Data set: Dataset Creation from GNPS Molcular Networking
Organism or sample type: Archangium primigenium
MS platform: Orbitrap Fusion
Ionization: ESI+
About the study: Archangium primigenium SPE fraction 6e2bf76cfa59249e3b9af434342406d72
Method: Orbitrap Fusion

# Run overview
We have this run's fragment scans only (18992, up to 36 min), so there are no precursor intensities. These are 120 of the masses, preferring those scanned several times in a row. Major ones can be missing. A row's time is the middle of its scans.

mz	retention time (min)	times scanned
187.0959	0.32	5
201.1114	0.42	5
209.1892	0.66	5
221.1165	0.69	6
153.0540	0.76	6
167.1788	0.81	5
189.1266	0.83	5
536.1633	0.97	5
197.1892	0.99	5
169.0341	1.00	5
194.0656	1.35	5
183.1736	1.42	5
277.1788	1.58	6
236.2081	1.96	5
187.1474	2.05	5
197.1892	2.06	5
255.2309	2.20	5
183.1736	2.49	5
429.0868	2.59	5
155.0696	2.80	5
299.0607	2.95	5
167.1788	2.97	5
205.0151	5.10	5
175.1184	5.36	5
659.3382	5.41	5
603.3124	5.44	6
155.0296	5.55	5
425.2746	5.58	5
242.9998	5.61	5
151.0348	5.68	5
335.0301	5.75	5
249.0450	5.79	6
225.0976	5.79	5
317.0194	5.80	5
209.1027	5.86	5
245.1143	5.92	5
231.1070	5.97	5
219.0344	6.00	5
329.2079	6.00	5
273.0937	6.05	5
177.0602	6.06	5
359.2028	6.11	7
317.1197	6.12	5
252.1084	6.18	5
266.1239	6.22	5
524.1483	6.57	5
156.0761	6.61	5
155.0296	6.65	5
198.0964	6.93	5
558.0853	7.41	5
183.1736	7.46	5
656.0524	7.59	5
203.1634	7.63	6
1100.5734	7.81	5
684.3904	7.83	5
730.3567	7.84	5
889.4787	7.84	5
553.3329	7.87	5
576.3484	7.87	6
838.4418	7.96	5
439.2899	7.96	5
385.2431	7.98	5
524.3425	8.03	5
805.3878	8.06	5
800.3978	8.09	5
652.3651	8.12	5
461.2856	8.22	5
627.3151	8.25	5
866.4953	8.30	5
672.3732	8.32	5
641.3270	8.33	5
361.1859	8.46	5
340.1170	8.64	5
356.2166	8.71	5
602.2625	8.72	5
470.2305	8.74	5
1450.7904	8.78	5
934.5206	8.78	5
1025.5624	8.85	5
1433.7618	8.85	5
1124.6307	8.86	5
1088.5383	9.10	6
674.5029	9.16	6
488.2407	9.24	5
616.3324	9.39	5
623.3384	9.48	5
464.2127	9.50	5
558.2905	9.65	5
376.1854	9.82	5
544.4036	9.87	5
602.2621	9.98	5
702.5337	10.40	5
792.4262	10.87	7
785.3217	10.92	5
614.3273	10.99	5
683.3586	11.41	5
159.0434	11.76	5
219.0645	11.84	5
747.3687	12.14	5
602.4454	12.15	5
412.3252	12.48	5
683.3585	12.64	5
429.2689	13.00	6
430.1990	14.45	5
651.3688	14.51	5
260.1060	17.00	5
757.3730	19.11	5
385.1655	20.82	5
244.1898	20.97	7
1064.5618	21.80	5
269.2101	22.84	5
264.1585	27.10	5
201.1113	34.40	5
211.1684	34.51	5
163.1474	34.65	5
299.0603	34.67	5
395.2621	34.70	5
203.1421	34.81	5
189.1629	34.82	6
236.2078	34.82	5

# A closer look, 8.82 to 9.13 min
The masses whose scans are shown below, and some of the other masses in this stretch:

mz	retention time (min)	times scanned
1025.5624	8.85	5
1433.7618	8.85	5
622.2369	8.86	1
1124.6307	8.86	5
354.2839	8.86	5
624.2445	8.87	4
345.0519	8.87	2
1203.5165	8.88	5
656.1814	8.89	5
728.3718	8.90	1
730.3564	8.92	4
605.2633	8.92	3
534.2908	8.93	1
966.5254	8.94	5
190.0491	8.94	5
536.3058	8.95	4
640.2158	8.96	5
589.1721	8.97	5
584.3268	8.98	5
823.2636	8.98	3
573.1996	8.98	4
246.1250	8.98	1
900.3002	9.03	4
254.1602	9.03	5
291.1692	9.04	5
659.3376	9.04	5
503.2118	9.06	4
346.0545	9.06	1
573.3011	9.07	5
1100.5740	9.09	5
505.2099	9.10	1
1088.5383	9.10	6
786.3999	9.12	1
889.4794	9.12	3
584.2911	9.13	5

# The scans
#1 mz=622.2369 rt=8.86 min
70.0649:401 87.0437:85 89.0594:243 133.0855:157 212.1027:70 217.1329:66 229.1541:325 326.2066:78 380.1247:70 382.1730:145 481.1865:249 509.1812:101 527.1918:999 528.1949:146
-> Low-mass fragments fit 133.0855 C6H13O3+, 89.0594 C4H9O2+, 87.0437 C4H7O2+, 70.0649 C4H8N+. Ranked ion formulas (unconfirmed): C32H36N3O10+ 0.15. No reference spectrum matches.

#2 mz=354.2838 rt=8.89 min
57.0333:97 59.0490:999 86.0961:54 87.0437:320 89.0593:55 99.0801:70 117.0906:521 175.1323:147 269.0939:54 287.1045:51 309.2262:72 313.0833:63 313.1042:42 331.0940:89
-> C17H40NO6+; most likely C17H36O6 as [M+NH4]+. No structure assigned.
Annotated peaks: 57.0333 C3H5O+; 59.0490 C3H7O+; 87.0437 C4H7O2+; 89.0593 C4H9O2+; 99.0801 C6H11O+; 117.0906 C6H13O2+; 175.1323 C9H19O3+; 309.2262 C15H33O6+ loss of C2H7N
Ranked candidates for C17H36O6 [M+NH4]+: CCOCC(C)OCC(C)OCC(C)OCC(C)OCC(C)O: 0.10; not listed: 0.90

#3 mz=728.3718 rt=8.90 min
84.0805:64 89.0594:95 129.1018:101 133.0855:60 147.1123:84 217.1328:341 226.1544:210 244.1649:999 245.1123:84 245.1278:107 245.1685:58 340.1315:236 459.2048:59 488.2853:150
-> C40H48F2N7O4+ fits the precursor's mass; [M+H]+ of C40H47F2N7O4. Structure not assigned.
Annotated peaks: 84.0805 C5H10N+; 129.1018 C6H13N2O+; 147.1123 C6H15N2O2+; 217.1328 C13H17N2O+; 244.1649 C11H22N3O3+; 245.1123 C16H15F2+; 488.2853 C31H36F2N3+

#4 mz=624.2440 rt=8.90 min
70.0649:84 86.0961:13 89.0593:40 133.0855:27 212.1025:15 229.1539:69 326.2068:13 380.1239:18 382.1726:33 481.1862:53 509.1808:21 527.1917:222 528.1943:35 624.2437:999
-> C29H39N5NaO7S+; most likely C29H39N5O7S as [M+Na]+. No structure assigned.
Annotated peaks: 70.0649 C4H8N+; 86.0961 C5H12N+; 212.1025 C9H14N3O3+; 229.1539 C11H21N2O3+; 481.1862 C23H30N4NaO4S+ loss of C6H9NO3; 509.1808 C24H30N4NaO5S+ loss of C5H9NO2; 527.1917 C24H32N4NaO6S+ loss of C5H7NO; 624.2437 C29H39N5NaO7S+ precursor

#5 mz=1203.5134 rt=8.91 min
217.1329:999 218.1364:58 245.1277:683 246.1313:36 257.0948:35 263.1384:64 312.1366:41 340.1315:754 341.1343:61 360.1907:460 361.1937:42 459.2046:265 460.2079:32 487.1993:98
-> Composition C58H79N10O14S2+; not identified further. Likely class: Polypeptides.
Annotated peaks: 217.1329 C13H17N2O+
Ranked candidates for C29H39N5O7S [2M+H]+: CSCCC(NC(=O)C1CCC(=O)N1)C(=O)N1CCCC1C(=O)NC(Cc1ccccc1)C(=O)N1CCCC1C(=O)O (in silico): 0.17; not listed: 0.83

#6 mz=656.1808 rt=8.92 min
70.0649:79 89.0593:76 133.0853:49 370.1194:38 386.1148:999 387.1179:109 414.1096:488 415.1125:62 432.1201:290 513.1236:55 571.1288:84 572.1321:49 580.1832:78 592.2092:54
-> Low-mass fragments fit 89.0593 C4H9O2+, 70.0649 C4H8N+. Formula: undetermined. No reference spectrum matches.

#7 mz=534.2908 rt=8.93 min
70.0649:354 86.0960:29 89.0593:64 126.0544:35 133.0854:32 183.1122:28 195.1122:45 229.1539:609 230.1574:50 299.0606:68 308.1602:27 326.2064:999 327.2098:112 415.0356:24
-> Ion formula probably C26H40N5O7+.
Annotated peaks: 70.0649 C4H8N+; 195.1122 C10H15N2O2+; 229.1539 C11H21N2O3+; 299.0606 C10H11N4O7+; 326.2064 C16H28N3O4+

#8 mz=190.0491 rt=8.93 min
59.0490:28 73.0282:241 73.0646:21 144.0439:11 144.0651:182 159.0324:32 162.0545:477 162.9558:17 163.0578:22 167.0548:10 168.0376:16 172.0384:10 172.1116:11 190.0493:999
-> C10H8NO3+; most likely C10H7NO3 as [M+H]+. No structure assigned.
Annotated peaks: 162.0545 C9H8NO2+ loss of CO; 190.0493 C10H8NO3+ precursor
Ranked candidates for C10H7NO3 [M+H]+: Kynurenic acid, O=C(O)c1cc(=O)c2ccccc2[nH]1: 0.32; 8-hydroxy-2-quinolinecarboxylic acid, O=C(O)c1ccc2cccc(O)c2n1: 0.13; (8-hydroxyquinolin-2-yl) formate, O=COc1ccc2cccc(O)c2n1: 0.07; not listed: 0.48

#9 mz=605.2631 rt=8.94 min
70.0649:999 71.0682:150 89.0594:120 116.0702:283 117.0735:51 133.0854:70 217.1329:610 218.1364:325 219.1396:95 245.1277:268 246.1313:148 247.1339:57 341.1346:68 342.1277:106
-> Low-mass fragments fit 133.0854 C6H13O3+, 116.0702 C5H10NO2+, 89.0594 C4H9O2+, 70.0649 C4H8N+. Formula: undetermined. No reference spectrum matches.

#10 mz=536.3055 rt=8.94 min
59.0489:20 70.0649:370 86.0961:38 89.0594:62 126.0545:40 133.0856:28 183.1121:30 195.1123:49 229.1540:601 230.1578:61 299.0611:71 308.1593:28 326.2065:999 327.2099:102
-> C26H42N5O7+; most likely C26H41N5O7 as [M+H]+. No structure assigned. Likely class: Polypeptides.
Annotated peaks: 70.0649 C4H8N+; 126.0545 C6H8NO2+; 195.1123 C10H15N2O2+; 229.1540 C11H21N2O3+; 299.0611 C10H11N4O7+; 326.2065 C16H28N3O4+
Ranked candidates for C26H41N5O7 [M+H]+: CC(C)CC(NC(=O)C1CCCN1C(=O)C1CCCN1C(=O)C(NC(=O)C1CCC(=O)N1)C(C)C)C(=O)O (in silico): 0.08; CCC(C)C(NC(=O)C1CCCN1C(=O)C1CCCN1C(=O)C(NC(=O)C1CCC(=O)N1)C(C)C)C(=O)O (in silico): 0.05; not listed: 0.87

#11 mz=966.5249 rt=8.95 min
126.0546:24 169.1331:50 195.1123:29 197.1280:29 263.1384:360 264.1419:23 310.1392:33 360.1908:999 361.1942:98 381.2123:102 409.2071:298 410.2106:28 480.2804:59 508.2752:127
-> C48H72N9O12+; most likely C48H71N9O12 as [M+H]+. No structure assigned. This scan alone may not settle the call.
Annotated peaks: 169.1331 C9H17N2O+; 263.1384 C14H19N2O3+

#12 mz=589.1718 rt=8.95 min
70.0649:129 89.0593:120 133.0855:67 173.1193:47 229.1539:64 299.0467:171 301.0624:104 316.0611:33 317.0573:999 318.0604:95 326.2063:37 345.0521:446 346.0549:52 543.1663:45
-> Low-mass fragments fit 133.0855 C6H13O3+, 89.0593 C4H9O2+, 70.0649 C4H8N+. Formula: undetermined. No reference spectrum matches.

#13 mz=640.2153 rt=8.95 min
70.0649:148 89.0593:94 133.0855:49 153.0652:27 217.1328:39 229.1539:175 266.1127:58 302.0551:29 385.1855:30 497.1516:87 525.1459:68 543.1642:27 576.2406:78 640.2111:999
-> Low-mass fragments fit 153.0652 C7H9N2O2+, 133.0855 C6H13O3+, 89.0593 C4H9O2+, 70.0649 C4H8N+. Formula: undetermined. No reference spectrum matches.

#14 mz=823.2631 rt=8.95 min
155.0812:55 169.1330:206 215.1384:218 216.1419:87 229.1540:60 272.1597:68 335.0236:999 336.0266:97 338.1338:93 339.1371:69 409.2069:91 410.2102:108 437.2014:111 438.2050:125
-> Low-mass fragments fit 169.1330 C9H17N2O+, 155.0812 C7H11N2O2+. Formula: undetermined. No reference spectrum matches.

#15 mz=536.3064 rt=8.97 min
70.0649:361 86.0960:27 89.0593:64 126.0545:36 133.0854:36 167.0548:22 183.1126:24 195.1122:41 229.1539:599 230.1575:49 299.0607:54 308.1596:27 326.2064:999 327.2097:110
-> C26H42N5O7+; most likely C26H41N5O7 as [M+H]+. No structure assigned.
Annotated peaks: 70.0649 C4H8N+; 195.1122 C10H15N2O2+; 229.1539 C11H21N2O3+; 299.0607 C10H11N4O7+; 326.2064 C16H28N3O4+
Ranked candidates for C26H41N5O7 [M+H]+: CC(C)CC(NC(=O)C1CCCN1C(=O)C1CCCN1C(=O)C(NC(=O)C1CCC(=O)N1)C(C)C)C(=O)O (in silico): 0.08; CCC(C)C(NC(=O)C1CCCN1C(=O)C1CCCN1C(=O)C(NC(=O)C1CCC(=O)N1)C(C)C)C(=O)O (in silico): 0.05; not listed: 0.87

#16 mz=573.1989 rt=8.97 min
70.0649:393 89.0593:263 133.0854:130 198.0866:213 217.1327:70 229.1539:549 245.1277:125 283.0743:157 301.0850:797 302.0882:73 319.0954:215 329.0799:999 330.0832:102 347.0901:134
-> Low-mass fragments fit 133.0854 C6H13O3+, 89.0593 C4H9O2+, 70.0649 C4H8N+. Ranked ion formulas (unconfirmed): C27H33N4O8S+ 0.30. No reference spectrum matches.

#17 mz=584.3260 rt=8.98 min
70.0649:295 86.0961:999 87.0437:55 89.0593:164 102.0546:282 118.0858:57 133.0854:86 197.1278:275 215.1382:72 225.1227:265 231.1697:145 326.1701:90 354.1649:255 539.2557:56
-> C27H46N5O9+; most likely C27H45N5O9 as [M+H]+. No structure assigned.
Annotated peaks: 70.0649 C4H8N+; 86.0961 C5H12N+; 87.0437 C4H7O2+; 89.0593 C4H9O2+; 102.0546 C4H8NO2+; 118.0858 C5H12NO2+; 133.0854 C6H13O3+; 197.1278 C10H17N2O2+; 215.1382 C10H19N2O3+; 225.1227 C11H17N2O3+; 231.1697 C11H23N2O3+; 326.1701 C15H24N3O5+; 354.1649 C16H24N3O6+
Ranked candidates for C27H45N5O9 [M+H]+: CCC(C)C(NC(=O)C1CCC(=O)N1)C(=O)NC(CCC(=O)O)C(=O)NC(C(=O)NC(C(=O)O)C(C)C)C(C)CC (in silico): 0.15; not listed: 0.85

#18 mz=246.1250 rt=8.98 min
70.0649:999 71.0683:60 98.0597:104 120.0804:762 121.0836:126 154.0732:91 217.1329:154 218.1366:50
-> Low-mass fragments fit 120.0804 C8H10N+, 98.0597 C5H8NO+, 70.0649 C4H8N+. Formula: undetermined. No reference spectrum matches.

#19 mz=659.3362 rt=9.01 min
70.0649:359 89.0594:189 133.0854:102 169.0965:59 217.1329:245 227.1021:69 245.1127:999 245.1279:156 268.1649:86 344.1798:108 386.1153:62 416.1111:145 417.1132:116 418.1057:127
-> [M+H]+ of C32H46N6O9; a weak lead is CC(NC(=O)C(N)C(C)C)C(=O)N1CCCC1C(=O)NC(Cc1ccccc1)C(=O)N1CCCC1C(=O)NC(CCC(=O)O)C(=O)O or something close to it. Likely class: Carboxylic acids and derivatives.
Annotated peaks: 70.0649 C4H8N+; 169.0965 C8H13N2O2+; 217.1329 C13H17N2O+; 227.1021 C10H15N2O4+; 245.1279 C14H17N2O2+; 268.1649 C13H22N3O3+; 344.1798 C15H26N3O6+; 417.1132 C17H17N6O7+
Ranked candidates for C32H46N6O9 [M+H]+: CC(NC(=O)C(N)C(C)C)C(=O)N1CCCC1C(=O)NC(Cc1ccccc1)C(=O)N1CCCC1C(=O)NC(CCC(=O)O)C(=O)O: 0.22; not listed: 0.78

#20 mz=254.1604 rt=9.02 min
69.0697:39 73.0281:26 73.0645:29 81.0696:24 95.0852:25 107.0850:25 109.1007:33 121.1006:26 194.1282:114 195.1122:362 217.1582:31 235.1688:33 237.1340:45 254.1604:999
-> The ion is best explained as C11H20N5O2+.
Annotated peaks: 69.0697 C5H9+ loss of C6H11N5O2; 73.0281 C3H5O2+ loss of C8H15N5; 73.0645 C4H9O+ loss of C7H11N5O; 81.0696 C6H9+ loss of C5H11N5O2; 95.0852 C7H11+ loss of C4H9N5O2; 107.0850 C8H11+ loss of C3H9N5O2; 109.1007 C8H13+ loss of C3H7N5O2; 194.1282 C10H16N3O+ loss of CH4N2O; 195.1122 C10H15N2O2+ loss of CH5N3; 237.1340 C11H17N4O2+ loss of NH3; 254.1604 C11H20N5O2+ precursor

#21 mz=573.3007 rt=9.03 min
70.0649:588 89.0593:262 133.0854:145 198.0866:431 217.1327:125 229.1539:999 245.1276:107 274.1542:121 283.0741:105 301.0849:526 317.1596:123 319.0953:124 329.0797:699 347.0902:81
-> C28H41N6O7+; most likely C28H40N6O7 as [M+H]+. No structure assigned.
Annotated peaks: 70.0649 C4H8N+; 198.0866 C8H12N3O3+; 217.1327 C13H17N2O+; 229.1539 C11H21N2O3+; 245.1276 C14H17N2O2+; 274.1542 C15H20N3O2+; 283.0741 C20H11O2+; 301.0849 C20H13O3+; 317.1596 C16H21N4O3+

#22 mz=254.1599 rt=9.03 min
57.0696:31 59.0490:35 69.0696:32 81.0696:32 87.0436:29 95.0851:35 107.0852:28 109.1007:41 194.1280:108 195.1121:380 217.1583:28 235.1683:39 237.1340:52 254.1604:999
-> Precursor loses NH3 to 237.1340. Low-mass fragments fit 59.0490 C3H7O+, 57.0696 C4H9+. Formula: undetermined. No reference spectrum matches.

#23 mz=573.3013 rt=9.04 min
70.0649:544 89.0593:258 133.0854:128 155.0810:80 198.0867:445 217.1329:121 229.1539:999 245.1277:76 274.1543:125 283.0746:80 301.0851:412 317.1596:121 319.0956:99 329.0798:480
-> C28H41N6O7+; most likely C28H40N6O7 as [M+H]+. No structure assigned.
Annotated peaks: 70.0649 C4H8N+; 155.0810 C7H11N2O2+; 198.0867 C8H12N3O3+; 217.1329 C13H17N2O+; 229.1539 C11H21N2O3+; 245.1277 C14H17N2O2+; 274.1543 C15H20N3O2+; 283.0746 C20H11O2+; 301.0851 C20H13O3+; 317.1596 C16H21N4O3+

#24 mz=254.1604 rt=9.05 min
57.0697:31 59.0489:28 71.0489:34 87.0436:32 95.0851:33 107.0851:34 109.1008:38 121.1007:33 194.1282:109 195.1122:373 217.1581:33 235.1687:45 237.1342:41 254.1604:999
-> Precursor ion composition C11H20N5O2+; no structure assigned.
Annotated peaks: 57.0697 C4H9+ loss of C7H11N5O2; 59.0489 C3H7O+ loss of C8H13N5O; 71.0489 C4H7O+ loss of C7H13N5O; 87.0436 C4H7O2+ loss of C7H13N5; 95.0851 C7H11+ loss of C4H9N5O2; 107.0851 C8H11+ loss of C3H9N5O2; 109.1008 C8H13+ loss of C3H7N5O2; 194.1282 C10H16N3O+ loss of CH4N2O; 195.1122 C10H15N2O2+ loss of CH5N3; 237.1342 C11H17N4O2+ loss of NH3; 254.1604 C11H20N5O2+ precursor

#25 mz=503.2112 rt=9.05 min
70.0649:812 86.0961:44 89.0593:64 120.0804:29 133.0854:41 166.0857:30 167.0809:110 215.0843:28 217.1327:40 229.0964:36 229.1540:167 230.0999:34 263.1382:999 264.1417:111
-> Low-mass fragments fit 167.0809 C8H11N2O2+, 89.0593 C4H9O2+, 70.0649 C4H8N+. Ranked ion formulas (unconfirmed): C24H31N4O8+ 0.14. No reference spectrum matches.

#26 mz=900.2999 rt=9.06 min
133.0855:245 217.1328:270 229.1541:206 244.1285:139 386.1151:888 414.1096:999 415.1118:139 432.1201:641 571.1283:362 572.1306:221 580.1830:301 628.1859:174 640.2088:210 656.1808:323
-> Low-mass fragments fit 133.0855 C6H13O3+. Formula: undetermined. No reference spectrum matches.

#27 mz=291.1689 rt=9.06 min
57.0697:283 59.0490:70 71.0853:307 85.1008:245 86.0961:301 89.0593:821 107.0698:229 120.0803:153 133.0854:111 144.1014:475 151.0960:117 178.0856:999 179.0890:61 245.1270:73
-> C16H23N2O3+; most likely C16H22N2O3 as [M+H]+. No structure assigned.
Annotated peaks: 57.0697 C4H9+; 59.0490 C3H7O+; 71.0853 C5H11+; 85.1008 C6H13+; 86.0961 C5H12N+; 107.0698 C4H11O3+ loss of C12H12N2; 120.0803 C8H10N+ loss of C8H13NO3; 144.1014 C7H14NO2+ loss of C9H9NO; 178.0856 C10H12NO2+ loss of C6H11NO; 245.1270 C14H17N2O2+ loss of C2H6O

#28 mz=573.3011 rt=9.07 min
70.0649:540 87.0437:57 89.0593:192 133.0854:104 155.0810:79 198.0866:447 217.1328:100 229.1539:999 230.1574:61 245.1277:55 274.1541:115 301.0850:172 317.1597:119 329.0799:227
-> C28H41N6O7+; most likely C28H40N6O7 as [M+H]+. No structure assigned.
Annotated peaks: 70.0649 C4H8N+; 87.0437 C4H7O2+; 155.0810 C7H11N2O2+; 198.0866 C8H12N3O3+; 217.1328 C13H17N2O+; 229.1539 C11H21N2O3+; 245.1277 C14H17N2O2+; 274.1541 C15H20N3O2+; 301.0850 C20H13O3+; 317.1597 C16H21N4O3+

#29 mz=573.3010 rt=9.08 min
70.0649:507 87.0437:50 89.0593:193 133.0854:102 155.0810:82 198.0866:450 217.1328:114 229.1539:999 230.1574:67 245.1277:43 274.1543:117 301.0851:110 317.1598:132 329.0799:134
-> C28H41N6O7+; most likely C28H40N6O7 as [M+H]+. No structure assigned.
Annotated peaks: 70.0649 C4H8N+; 87.0437 C4H7O2+; 155.0810 C7H11N2O2+; 198.0866 C8H12N3O3+; 217.1328 C13H17N2O+; 229.1539 C11H21N2O3+; 245.1277 C14H17N2O2+; 274.1543 C15H20N3O2+; 301.0851 C20H13O3+; 317.1598 C16H21N4O3+

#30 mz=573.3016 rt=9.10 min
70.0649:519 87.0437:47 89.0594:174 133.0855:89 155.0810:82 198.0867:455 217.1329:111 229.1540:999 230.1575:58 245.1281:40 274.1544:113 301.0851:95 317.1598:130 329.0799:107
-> C28H41N6O7+; most likely C28H40N6O7 as [M+H]+. No structure assigned.
Annotated peaks: 70.0649 C4H8N+; 87.0437 C4H7O2+; 155.0810 C7H11N2O2+; 198.0867 C8H12N3O3+; 217.1329 C13H17N2O+; 229.1540 C11H21N2O3+; 245.1281 C14H17N2O2+; 274.1544 C15H20N3O2+; 301.0851 C20H13O3+; 317.1598 C16H21N4O3+

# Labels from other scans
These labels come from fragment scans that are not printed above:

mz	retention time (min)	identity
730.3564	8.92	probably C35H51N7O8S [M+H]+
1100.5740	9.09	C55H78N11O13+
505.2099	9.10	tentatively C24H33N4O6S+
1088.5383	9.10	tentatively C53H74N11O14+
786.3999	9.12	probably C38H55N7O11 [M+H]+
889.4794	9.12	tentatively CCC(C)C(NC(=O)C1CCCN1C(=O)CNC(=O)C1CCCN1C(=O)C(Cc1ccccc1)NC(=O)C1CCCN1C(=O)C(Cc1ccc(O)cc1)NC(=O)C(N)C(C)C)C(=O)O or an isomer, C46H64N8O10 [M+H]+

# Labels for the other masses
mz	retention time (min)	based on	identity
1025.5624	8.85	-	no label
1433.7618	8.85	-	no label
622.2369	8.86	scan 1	no label
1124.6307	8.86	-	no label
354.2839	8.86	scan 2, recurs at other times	probably C17H36O6 [M+NH4]+ (perhaps background, or a peak's tail)
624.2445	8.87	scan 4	probably C29H39N5O7S [M+Na]+
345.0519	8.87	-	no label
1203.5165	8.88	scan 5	C58H79N10O14S2+
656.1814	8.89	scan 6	no label
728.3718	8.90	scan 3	probably C40H47F2N7O4 [M+H]+
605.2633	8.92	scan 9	no label
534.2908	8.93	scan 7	tentatively C26H40N5O7+
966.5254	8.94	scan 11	probably C48H71N9O12 [M+H]+
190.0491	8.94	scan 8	probably C10H7NO3 [M+H]+
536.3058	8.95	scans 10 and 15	probably C26H41N5O7 [M+H]+
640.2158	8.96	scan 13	no label
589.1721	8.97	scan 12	no label
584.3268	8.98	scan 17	probably C27H45N5O9 [M+H]+
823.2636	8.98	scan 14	no label
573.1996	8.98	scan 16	no label
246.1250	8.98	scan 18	no label
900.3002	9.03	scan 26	no label
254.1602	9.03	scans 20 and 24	C11H20N5O2+
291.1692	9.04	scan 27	probably C16H22N2O3 [M+H]+
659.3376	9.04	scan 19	tentatively CC(NC(=O)C(N)C(C)C)C(=O)N1CCCC1C(=O)NC(Cc1ccccc1)C(=O)N1CCCC1C(=O)NC(CCC(=O)O)C(=O)O or an isomer, C32H46N6O9 [M+H]+
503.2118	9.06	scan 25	no label
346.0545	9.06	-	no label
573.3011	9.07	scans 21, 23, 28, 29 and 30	probably C28H40N6O7 [M+H]+
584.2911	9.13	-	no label